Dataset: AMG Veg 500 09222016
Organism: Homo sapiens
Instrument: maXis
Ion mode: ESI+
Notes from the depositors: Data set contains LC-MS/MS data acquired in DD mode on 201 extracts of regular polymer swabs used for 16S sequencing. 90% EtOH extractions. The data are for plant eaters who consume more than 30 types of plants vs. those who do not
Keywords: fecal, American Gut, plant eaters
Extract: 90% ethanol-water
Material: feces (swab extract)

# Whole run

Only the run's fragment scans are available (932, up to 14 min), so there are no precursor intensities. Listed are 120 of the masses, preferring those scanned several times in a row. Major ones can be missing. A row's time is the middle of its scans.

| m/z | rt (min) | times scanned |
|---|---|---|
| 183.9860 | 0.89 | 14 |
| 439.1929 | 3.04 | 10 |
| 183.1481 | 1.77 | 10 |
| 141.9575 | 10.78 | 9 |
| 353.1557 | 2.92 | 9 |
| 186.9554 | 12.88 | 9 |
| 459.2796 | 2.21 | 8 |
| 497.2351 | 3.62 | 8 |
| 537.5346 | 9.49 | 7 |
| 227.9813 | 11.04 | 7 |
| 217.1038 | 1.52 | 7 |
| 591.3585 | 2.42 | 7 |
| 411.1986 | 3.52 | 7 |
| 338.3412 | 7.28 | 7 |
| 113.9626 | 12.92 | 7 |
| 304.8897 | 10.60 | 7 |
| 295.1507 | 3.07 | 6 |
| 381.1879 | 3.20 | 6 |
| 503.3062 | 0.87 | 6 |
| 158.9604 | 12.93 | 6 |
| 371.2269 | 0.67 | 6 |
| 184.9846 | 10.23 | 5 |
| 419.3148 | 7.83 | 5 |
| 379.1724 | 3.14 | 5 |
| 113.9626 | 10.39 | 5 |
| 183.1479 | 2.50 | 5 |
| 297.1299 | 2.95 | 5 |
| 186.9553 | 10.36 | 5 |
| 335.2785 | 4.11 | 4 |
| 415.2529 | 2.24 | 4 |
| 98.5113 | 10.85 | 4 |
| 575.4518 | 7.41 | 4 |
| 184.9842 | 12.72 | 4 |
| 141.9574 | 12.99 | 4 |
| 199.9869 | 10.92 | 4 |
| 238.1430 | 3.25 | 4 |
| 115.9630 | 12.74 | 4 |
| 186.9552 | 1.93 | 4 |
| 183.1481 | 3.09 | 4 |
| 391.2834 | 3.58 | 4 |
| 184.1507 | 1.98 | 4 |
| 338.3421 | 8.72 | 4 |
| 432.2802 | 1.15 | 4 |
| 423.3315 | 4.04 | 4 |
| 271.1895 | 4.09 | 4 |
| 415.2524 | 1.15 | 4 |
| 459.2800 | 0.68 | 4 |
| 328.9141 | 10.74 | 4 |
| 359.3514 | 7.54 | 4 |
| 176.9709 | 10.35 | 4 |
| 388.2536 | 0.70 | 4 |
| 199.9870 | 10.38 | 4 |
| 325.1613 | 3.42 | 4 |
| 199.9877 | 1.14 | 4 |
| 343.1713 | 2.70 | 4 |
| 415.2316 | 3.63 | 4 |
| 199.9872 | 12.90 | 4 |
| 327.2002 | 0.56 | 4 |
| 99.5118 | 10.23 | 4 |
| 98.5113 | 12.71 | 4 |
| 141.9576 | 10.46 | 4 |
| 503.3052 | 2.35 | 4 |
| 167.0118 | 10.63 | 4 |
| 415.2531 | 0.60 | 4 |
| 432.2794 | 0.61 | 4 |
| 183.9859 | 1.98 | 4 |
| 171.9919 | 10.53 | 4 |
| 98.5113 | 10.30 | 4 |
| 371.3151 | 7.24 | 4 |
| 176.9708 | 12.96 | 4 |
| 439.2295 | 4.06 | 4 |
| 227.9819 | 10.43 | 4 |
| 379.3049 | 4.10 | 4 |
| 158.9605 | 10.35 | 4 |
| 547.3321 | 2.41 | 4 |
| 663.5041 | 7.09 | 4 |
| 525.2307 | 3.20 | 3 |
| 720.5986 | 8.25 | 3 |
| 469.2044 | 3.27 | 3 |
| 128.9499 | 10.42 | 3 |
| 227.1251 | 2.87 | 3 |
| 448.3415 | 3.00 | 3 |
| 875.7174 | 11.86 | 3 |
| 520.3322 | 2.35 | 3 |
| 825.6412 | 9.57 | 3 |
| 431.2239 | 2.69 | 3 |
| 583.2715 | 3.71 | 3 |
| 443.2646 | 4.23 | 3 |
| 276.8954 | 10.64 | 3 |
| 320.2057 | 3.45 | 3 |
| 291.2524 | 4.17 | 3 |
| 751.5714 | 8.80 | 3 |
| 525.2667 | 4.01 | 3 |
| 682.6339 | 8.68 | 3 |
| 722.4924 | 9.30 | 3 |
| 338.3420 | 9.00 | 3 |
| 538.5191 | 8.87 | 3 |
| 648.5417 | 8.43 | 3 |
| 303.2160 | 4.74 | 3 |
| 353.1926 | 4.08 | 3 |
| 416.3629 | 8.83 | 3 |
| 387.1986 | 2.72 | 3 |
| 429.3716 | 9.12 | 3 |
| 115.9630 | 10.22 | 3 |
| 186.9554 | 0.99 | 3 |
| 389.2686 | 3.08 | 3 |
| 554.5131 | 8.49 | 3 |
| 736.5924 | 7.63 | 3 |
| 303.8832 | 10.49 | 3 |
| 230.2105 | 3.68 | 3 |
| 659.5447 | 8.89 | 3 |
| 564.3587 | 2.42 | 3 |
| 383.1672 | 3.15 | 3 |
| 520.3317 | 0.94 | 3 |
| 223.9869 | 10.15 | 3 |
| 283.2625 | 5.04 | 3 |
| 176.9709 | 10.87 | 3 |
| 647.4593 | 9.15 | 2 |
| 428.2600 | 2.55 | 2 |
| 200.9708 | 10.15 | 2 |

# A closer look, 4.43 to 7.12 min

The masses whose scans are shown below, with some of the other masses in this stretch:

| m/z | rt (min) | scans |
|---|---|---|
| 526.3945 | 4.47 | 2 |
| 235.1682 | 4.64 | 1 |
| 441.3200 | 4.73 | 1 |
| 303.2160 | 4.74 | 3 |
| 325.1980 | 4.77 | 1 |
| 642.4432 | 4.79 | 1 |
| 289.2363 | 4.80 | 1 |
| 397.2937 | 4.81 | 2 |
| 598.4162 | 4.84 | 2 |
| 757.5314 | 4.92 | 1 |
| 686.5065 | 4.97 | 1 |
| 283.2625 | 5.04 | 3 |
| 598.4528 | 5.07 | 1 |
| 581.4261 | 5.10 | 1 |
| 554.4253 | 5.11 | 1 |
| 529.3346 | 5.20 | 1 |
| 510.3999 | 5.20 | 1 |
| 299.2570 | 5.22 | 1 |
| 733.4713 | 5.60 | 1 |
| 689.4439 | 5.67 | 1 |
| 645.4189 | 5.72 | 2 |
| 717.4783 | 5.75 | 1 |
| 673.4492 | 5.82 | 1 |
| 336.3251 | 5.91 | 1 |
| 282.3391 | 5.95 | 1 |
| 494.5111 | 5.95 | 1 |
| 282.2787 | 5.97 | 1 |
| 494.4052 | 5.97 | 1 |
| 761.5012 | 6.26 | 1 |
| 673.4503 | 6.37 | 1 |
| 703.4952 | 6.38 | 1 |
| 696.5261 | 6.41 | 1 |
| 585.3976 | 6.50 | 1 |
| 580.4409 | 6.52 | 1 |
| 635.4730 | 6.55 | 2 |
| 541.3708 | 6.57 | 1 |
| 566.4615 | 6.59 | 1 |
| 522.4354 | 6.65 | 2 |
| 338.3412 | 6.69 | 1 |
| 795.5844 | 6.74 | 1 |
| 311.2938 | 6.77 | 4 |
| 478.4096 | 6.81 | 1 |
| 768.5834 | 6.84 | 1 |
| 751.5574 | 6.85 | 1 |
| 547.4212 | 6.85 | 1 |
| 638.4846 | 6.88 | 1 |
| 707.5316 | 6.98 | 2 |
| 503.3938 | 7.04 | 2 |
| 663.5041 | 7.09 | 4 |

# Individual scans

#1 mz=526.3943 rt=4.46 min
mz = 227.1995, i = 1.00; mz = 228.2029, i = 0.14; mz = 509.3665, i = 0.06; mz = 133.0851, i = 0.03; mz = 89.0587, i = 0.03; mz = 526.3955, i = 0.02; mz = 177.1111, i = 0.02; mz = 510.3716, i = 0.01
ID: Fragment formulas: 509.3665 C26H53O9+, 227.1995 C14H27O2+. [M+NH4]+ of C26H52O9; probably CCCCCCCCCCCC(=O)OCCOCCOCCOCCOCCOCCOCCO or a near isomer.

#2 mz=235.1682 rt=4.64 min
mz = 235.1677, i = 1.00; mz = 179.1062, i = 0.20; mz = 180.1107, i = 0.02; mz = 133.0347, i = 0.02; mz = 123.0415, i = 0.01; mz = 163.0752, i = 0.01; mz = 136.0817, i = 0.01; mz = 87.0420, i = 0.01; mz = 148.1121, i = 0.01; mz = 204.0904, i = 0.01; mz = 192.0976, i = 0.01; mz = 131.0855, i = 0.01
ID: Ion formula C15H23O2+; adduct and structure open. A better scan would help confirm this.

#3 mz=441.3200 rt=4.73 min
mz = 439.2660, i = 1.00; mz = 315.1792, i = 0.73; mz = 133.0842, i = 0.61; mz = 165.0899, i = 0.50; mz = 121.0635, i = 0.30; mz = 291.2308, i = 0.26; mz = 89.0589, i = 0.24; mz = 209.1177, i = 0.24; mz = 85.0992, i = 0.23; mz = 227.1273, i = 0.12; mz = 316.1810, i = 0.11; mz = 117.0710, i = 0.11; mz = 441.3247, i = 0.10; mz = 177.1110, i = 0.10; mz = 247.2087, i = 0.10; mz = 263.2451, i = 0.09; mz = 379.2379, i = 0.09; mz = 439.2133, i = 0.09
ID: C25H45O6+; most likely C25H44O6 as [M+H]+. No structure assigned. A better scan would help confirm this.
Structure candidates for C25H44O6 [M+H]+, most likely first:
  CCCCCCC(C)(C)c1ccc(OCCOCCOCCOCCOCCO)cc1 0.21
  CCCCCCCCCc1ccc(OCCOCCOCCOCCOCCO)cc1 0.20
  none of these 0.59

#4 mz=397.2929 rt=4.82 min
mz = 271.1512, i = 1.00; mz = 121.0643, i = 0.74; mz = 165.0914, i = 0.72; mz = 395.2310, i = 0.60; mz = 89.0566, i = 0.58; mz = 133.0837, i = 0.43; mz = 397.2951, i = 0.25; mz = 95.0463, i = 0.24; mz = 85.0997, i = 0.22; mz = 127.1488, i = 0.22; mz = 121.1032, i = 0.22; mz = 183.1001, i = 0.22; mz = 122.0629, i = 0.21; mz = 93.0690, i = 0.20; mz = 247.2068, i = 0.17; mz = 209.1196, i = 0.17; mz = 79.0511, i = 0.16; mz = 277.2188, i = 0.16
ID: Ion formula C23H41O5+; adduct and structure open. A better scan would help confirm this.

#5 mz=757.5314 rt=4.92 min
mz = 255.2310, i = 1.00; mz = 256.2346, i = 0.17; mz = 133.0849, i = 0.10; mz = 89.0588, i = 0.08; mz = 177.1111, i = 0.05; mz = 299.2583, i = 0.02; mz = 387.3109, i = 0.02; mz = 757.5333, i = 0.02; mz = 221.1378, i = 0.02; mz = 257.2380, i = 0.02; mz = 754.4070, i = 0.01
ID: [M+H]+ of C38H76O14; probably CCCCCCCCCCCCCC(=O)OCCOCCOCCOCCOCCOCCOCCOCCOCCOCCOCCOCCO or a near isomer.

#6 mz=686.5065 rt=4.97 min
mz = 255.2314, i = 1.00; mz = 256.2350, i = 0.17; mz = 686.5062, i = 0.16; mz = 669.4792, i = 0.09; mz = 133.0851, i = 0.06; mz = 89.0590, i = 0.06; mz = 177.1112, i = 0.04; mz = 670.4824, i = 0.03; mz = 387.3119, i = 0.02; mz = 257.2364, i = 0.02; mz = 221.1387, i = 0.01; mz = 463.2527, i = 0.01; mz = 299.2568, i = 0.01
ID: No formula scored well. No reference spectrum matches.

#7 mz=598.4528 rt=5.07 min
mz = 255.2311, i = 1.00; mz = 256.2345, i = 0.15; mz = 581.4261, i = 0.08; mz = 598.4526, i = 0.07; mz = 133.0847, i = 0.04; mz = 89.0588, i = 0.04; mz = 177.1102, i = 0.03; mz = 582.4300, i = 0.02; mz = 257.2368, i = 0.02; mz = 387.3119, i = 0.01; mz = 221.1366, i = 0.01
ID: Assigned product ions: 255.2311 C16H31O2+, 133.0847 C6H13O3+. [M+NH4]+ of C30H60O10; probably CCCCCCCCCCCCCC(=O)OCCOCCOCCOCCOCCOCCOCCOCCO or a near isomer. Likely class: Fatty Acyls.

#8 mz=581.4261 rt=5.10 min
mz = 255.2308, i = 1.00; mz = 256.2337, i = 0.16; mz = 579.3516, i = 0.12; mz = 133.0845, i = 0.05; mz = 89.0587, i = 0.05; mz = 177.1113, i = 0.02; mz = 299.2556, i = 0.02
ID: Appears at about the same time as scan 7, and the two masses fit one molecule, C30H60O10, as [M+NH4]+ there and [M+H]+ here. That would make the ion C30H61O10+.

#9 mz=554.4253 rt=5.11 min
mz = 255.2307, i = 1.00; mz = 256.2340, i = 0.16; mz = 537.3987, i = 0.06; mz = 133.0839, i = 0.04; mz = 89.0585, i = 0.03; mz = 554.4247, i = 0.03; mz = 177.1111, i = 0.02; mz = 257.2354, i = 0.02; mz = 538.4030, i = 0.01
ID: [M+NH4]+ of C28H56O9; probably CCCCCCCCCCCCCC(=O)OCCOCCOCCOCCOCCOCCOCCO or a near isomer.

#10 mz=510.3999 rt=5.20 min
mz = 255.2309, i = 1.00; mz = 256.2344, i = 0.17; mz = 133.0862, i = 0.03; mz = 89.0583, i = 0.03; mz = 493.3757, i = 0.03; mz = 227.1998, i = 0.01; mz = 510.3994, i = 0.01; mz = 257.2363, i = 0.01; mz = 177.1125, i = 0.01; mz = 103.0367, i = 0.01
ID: [M+NH4]+ of C26H52O8; a weak lead is CCCCCCCCCCCCCC(=O)OCCOCCOCCOCCOCCOCCO or something close to it. Likely class: Fatty Acyls.

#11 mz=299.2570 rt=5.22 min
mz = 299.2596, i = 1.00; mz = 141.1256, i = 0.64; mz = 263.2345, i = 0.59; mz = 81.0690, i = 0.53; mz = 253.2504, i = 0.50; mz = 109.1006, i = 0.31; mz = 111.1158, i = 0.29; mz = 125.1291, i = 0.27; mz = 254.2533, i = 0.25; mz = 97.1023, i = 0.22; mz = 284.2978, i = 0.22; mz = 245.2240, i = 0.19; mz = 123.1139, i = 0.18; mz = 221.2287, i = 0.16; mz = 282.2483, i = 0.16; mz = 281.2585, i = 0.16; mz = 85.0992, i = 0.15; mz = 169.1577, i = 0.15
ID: Neutral losses: 2 H2O to 263.2345, CH2O2 to 253.2504, 3 H2O to 245.2240. Formula candidates: C18H35O3+, score 0.56. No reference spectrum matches.

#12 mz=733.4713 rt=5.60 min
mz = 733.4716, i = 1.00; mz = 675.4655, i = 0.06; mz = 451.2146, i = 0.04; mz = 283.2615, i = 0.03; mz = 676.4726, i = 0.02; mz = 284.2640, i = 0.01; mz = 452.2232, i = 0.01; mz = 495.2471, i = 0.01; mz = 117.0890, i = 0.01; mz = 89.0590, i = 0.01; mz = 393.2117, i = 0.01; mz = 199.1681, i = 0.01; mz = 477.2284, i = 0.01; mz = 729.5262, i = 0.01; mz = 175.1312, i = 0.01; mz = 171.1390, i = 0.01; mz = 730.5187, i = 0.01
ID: Formula candidates: C38H69O13+, score 0.27. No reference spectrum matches.

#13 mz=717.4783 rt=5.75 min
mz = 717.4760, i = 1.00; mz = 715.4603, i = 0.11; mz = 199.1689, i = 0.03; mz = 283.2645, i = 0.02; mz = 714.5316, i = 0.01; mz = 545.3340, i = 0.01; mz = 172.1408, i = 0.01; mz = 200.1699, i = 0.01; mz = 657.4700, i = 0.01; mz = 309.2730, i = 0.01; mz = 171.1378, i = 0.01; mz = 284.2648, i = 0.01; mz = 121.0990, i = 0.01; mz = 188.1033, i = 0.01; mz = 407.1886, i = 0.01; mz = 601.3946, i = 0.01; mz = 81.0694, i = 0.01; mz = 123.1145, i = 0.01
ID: No formula scored well. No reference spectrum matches.

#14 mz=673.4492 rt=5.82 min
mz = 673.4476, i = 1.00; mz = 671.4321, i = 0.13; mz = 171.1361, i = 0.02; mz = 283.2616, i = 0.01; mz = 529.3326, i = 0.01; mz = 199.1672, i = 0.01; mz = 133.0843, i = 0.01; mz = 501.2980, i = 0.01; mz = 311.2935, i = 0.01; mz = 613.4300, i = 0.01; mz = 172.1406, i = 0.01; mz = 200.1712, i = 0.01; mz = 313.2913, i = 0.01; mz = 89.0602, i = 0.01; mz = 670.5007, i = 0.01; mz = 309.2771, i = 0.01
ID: Ion formula probably C34H66NaO11+.

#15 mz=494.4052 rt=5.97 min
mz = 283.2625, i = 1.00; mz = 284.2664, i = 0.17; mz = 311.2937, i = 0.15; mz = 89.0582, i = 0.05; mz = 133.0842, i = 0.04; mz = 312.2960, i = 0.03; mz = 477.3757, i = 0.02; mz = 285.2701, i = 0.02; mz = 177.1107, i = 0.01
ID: Ion formula C26H56NO7+; adduct and structure open. Much of the strong signal is not assigned to this ion.

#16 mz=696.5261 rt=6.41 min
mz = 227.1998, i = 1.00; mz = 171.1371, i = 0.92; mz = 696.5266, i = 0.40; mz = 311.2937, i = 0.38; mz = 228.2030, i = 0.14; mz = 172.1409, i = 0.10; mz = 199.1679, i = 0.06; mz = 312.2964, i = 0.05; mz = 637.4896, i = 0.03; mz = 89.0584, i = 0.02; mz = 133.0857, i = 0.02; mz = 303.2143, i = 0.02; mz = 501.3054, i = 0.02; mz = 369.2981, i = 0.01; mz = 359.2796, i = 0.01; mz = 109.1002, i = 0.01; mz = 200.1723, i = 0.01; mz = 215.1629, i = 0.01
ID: [M+NH4]+ of C36H70O11; probably CCCCCCCCCCCC(=O)OCCOCCOCCOCCOCCOCCOCCOCCOC(=O)CCCCCCC or a near isomer.

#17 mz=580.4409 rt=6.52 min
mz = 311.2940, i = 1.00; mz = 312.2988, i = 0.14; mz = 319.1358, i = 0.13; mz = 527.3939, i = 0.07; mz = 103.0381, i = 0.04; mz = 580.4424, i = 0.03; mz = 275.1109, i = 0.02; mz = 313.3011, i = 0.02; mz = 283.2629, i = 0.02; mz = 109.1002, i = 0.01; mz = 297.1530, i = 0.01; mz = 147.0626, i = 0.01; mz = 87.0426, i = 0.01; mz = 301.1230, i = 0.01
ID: Ion formula C30H62NO9+; adduct and structure open. Another ion of the same compound would help confirm this.

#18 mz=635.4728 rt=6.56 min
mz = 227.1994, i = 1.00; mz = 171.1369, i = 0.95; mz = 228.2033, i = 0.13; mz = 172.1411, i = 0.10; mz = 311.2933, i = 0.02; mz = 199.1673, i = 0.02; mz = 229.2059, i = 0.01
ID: [M+H]+ of C34H66O10; a weak lead is CCCCCCCCCCCC(=O)OCCOCCOCCOCCOCCOCCOCCOC(=O)CCCCCCC or something close to it.

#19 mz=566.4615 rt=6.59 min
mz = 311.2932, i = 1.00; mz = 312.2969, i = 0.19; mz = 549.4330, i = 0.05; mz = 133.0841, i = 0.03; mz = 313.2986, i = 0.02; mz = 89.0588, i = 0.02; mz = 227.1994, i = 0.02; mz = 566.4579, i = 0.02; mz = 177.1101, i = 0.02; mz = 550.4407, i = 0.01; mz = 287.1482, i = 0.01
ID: Fragment formulas: 549.4330 C30H61O8+, 311.2932 C20H39O2+. [M+NH4]+ of C30H60O8; probably CCCCCCCCCCCCCCCCCC(=O)OCCOCCOCCOCCOCCOCCO or a near isomer.

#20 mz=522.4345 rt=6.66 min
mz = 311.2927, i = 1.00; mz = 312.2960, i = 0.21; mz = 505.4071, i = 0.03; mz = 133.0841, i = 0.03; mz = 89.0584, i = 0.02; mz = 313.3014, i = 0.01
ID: Ion formula C28H60NO7+; adduct and structure open. Much of the strong signal is not assigned to this ion.

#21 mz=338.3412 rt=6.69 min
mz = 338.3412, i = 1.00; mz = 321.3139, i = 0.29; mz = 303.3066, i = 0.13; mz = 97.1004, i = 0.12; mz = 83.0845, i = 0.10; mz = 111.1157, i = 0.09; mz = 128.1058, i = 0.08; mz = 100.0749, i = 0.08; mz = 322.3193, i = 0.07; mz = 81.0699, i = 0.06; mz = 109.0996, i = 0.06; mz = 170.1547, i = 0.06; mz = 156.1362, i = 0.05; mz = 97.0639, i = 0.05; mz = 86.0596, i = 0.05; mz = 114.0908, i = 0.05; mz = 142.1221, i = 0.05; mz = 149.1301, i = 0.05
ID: No formula scored well. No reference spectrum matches.

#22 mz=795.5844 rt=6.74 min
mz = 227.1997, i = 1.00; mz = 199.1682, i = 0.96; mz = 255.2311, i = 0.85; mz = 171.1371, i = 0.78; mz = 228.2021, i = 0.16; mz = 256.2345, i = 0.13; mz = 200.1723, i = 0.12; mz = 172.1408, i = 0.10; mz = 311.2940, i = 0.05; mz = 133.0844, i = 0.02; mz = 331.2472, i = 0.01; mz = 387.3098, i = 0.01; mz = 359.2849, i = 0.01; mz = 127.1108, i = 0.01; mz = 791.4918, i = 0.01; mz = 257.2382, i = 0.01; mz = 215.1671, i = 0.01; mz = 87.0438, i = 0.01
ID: [M+H]+ of C42H82O13; a weak lead is CCCCCCCCCCCC(=O)OCCOCCOCCOCCOCCOCCOCCOCCOCCOCCOC(=O)CCCCCCCCC or something close to it.

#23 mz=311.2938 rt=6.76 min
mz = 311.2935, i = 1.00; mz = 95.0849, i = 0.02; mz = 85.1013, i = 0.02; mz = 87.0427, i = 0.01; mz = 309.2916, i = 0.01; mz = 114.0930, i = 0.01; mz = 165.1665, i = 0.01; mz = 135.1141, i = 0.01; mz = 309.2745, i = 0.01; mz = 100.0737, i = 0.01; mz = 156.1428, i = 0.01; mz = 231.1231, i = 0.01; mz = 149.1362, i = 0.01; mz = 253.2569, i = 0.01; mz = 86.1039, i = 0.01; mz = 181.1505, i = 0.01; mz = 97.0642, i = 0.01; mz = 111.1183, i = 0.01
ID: Peaks explained: 97.0642 C6H9O+, 95.0849 C7H11+, 87.0427 C4H7O2+, 85.1013 C6H13+. C20H39O2+; most likely C20H38O2 as [M+H]+. No structure assigned.

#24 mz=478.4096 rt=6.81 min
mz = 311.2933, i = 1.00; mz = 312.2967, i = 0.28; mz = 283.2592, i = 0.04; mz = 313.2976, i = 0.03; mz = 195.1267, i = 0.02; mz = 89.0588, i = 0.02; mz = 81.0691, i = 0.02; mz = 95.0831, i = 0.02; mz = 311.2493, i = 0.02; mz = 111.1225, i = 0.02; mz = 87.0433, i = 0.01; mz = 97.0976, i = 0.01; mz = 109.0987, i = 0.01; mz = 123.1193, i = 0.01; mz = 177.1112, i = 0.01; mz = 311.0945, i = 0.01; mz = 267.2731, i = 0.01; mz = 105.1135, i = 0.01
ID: Ion formula C26H56NO6+; adduct and structure open. A better scan would help confirm this. Much of the strong signal is not assigned to this ion.

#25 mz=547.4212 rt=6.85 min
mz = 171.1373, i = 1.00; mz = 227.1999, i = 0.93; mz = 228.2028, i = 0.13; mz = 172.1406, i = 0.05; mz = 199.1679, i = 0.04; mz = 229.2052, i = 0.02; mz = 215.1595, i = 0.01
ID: [M+H]+ of C30H58O8; a weak lead is CCCCCCCCCCCC(=O)OCCOCCOCCOCCOCCOC(=O)CCCCCCC or something close to it.

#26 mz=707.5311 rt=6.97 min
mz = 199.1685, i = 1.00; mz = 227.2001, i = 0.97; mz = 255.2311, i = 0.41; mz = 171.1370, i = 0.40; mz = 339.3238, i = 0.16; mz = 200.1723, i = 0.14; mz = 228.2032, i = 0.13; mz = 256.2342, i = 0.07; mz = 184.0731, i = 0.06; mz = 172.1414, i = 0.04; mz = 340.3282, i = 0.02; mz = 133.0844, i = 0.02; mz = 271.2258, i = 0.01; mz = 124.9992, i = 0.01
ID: Ion formula probably C38H75O11+.
Structure candidates for C38H74O11 [M+H]+, most likely first:
  CCCCCCCCCCCCCC(=O)OCCOCCOCCOCCOCCOCCOCCOCCOC(=O)CCCCCCC (in silico) 0.14
  none of these 0.86

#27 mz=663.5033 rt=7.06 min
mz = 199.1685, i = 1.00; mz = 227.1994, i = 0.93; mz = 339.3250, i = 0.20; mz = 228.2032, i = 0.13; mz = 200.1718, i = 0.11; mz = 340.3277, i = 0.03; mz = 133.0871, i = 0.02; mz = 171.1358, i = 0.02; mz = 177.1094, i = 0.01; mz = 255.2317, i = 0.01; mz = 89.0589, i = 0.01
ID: Ion formula probably C36H71O10+. Another ion of the same compound would help confirm this.

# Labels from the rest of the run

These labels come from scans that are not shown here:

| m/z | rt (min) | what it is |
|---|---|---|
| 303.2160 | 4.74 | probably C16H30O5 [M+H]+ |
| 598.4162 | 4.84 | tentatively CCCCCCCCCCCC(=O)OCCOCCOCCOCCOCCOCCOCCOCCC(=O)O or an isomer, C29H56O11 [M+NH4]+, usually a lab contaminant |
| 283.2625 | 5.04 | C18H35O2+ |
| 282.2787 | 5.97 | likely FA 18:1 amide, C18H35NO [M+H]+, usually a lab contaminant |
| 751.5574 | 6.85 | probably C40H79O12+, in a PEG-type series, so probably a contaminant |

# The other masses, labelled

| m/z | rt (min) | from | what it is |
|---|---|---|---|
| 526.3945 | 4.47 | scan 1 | likely CCCCCCCCCCCC(=O)OCCOCCOCCOCCOCCOCCOCCO or an isomer, C26H52O9 [M+NH4]+, usually a lab contaminant |
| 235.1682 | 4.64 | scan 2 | probably C15H23O2+ |
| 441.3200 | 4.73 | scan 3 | probably C25H44O6 [M+H]+ |
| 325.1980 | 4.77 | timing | probably [M+Na]+ of the molecule that gives 303.2160 (C16H30O5) |
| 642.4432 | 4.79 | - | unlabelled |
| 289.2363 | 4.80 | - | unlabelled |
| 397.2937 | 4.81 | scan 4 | probably C23H41O5+ |
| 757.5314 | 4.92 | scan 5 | likely CCCCCCCCCCCCCC(=O)OCCOCCOCCOCCOCCOCCOCCOCCOCCOCCOCCOCCO or an isomer, C38H76O14 [M+H]+, usually a lab contaminant |
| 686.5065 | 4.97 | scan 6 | unlabelled |
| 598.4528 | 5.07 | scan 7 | likely CCCCCCCCCCCCCC(=O)OCCOCCOCCOCCOCCOCCOCCOCCO or an isomer, C30H60O10 [M+NH4]+, usually a lab contaminant |
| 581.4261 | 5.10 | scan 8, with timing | probably [M+H]+ of the molecule that gives 598.4528 (likely CCCCCCCCCCCCCC(=O)OCCOCCOCCOCCOCCOCCOCCOCCO or an isomer), usually a lab contaminant |
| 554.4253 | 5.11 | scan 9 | likely CCCCCCCCCCCCCC(=O)OCCOCCOCCOCCOCCOCCOCCO or an isomer, C28H56O9 [M+NH4]+, usually a lab contaminant |
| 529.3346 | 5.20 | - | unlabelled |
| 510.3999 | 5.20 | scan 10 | tentatively CCCCCCCCCCCCCC(=O)OCCOCCOCCOCCOCCOCCO or an isomer, C26H52O8 [M+NH4]+, usually a lab contaminant |
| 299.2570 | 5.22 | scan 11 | unlabelled |
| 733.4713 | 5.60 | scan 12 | unlabelled |
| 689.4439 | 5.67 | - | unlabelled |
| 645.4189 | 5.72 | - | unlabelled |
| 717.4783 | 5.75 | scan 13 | unlabelled |
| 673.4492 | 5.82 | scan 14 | tentatively C34H66NaO11+ |
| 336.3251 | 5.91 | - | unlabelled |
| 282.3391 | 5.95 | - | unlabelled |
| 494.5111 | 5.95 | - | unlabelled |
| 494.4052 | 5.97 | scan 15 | probably C26H56NO7+ (the spectrum may be mixed) |
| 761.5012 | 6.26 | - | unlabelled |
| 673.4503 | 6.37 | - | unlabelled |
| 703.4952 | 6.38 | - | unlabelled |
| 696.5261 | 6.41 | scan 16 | likely CCCCCCCCCCCC(=O)OCCOCCOCCOCCOCCOCCOCCOCCOC(=O)CCCCCCC or an isomer, C36H70O11 [M+NH4]+, usually a lab contaminant |
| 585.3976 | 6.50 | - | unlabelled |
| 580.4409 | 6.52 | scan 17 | probably C30H62NO9+ |
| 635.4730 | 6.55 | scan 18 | tentatively CCCCCCCCCCCC(=O)OCCOCCOCCOCCOCCOCCOCCOC(=O)CCCCCCC or an isomer, C34H66O10 [M+H]+, usually a lab contaminant |
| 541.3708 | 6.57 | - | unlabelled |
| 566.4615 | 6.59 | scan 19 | likely CCCCCCCCCCCCCCCCCC(=O)OCCOCCOCCOCCOCCOCCO or an isomer, C30H60O8 [M+NH4]+, usually a lab contaminant |
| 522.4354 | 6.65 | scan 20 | probably C28H60NO7+ (the spectrum may be mixed) |
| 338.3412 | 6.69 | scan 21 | unlabelled |
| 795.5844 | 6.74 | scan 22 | tentatively CCCCCCCCCCCC(=O)OCCOCCOCCOCCOCCOCCOCCOCCOCCOCCOC(=O)CCCCCCCCC or an isomer, C42H82O13 [M+H]+, usually a lab contaminant |
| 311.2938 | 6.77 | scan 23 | probably C20H38O2 [M+H]+ |
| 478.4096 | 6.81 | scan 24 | probably C26H56NO6+ (the spectrum may be mixed) |
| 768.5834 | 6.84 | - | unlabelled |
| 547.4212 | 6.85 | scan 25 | tentatively CCCCCCCCCCCC(=O)OCCOCCOCCOCCOCCOC(=O)CCCCCCC or an isomer, C30H58O8 [M+H]+, usually a lab contaminant |
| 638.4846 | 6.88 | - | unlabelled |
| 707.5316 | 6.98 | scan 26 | tentatively C38H75O11+, in a PEG-type series, so probably a contaminant |
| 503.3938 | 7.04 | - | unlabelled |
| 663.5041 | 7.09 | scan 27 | tentatively C36H71O10+, in a PEG-type series, so probably a contaminant |

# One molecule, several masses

- At 4.74 min, 2 masses probably come from one molecule, C16H30O5: 303.2160 [M+H]+ and 325.1980 [M+Na]+.
- At 5.07 min, 2 masses probably come from one molecule, likely CCCCCCCCCCCCCC(=O)OCCOCCOCCOCCOCCOCCOCCOCCO or an isomer (C30H60O10), usually a lab contaminant: 598.4528 [M+NH4]+ and 581.4261 [M+H]+.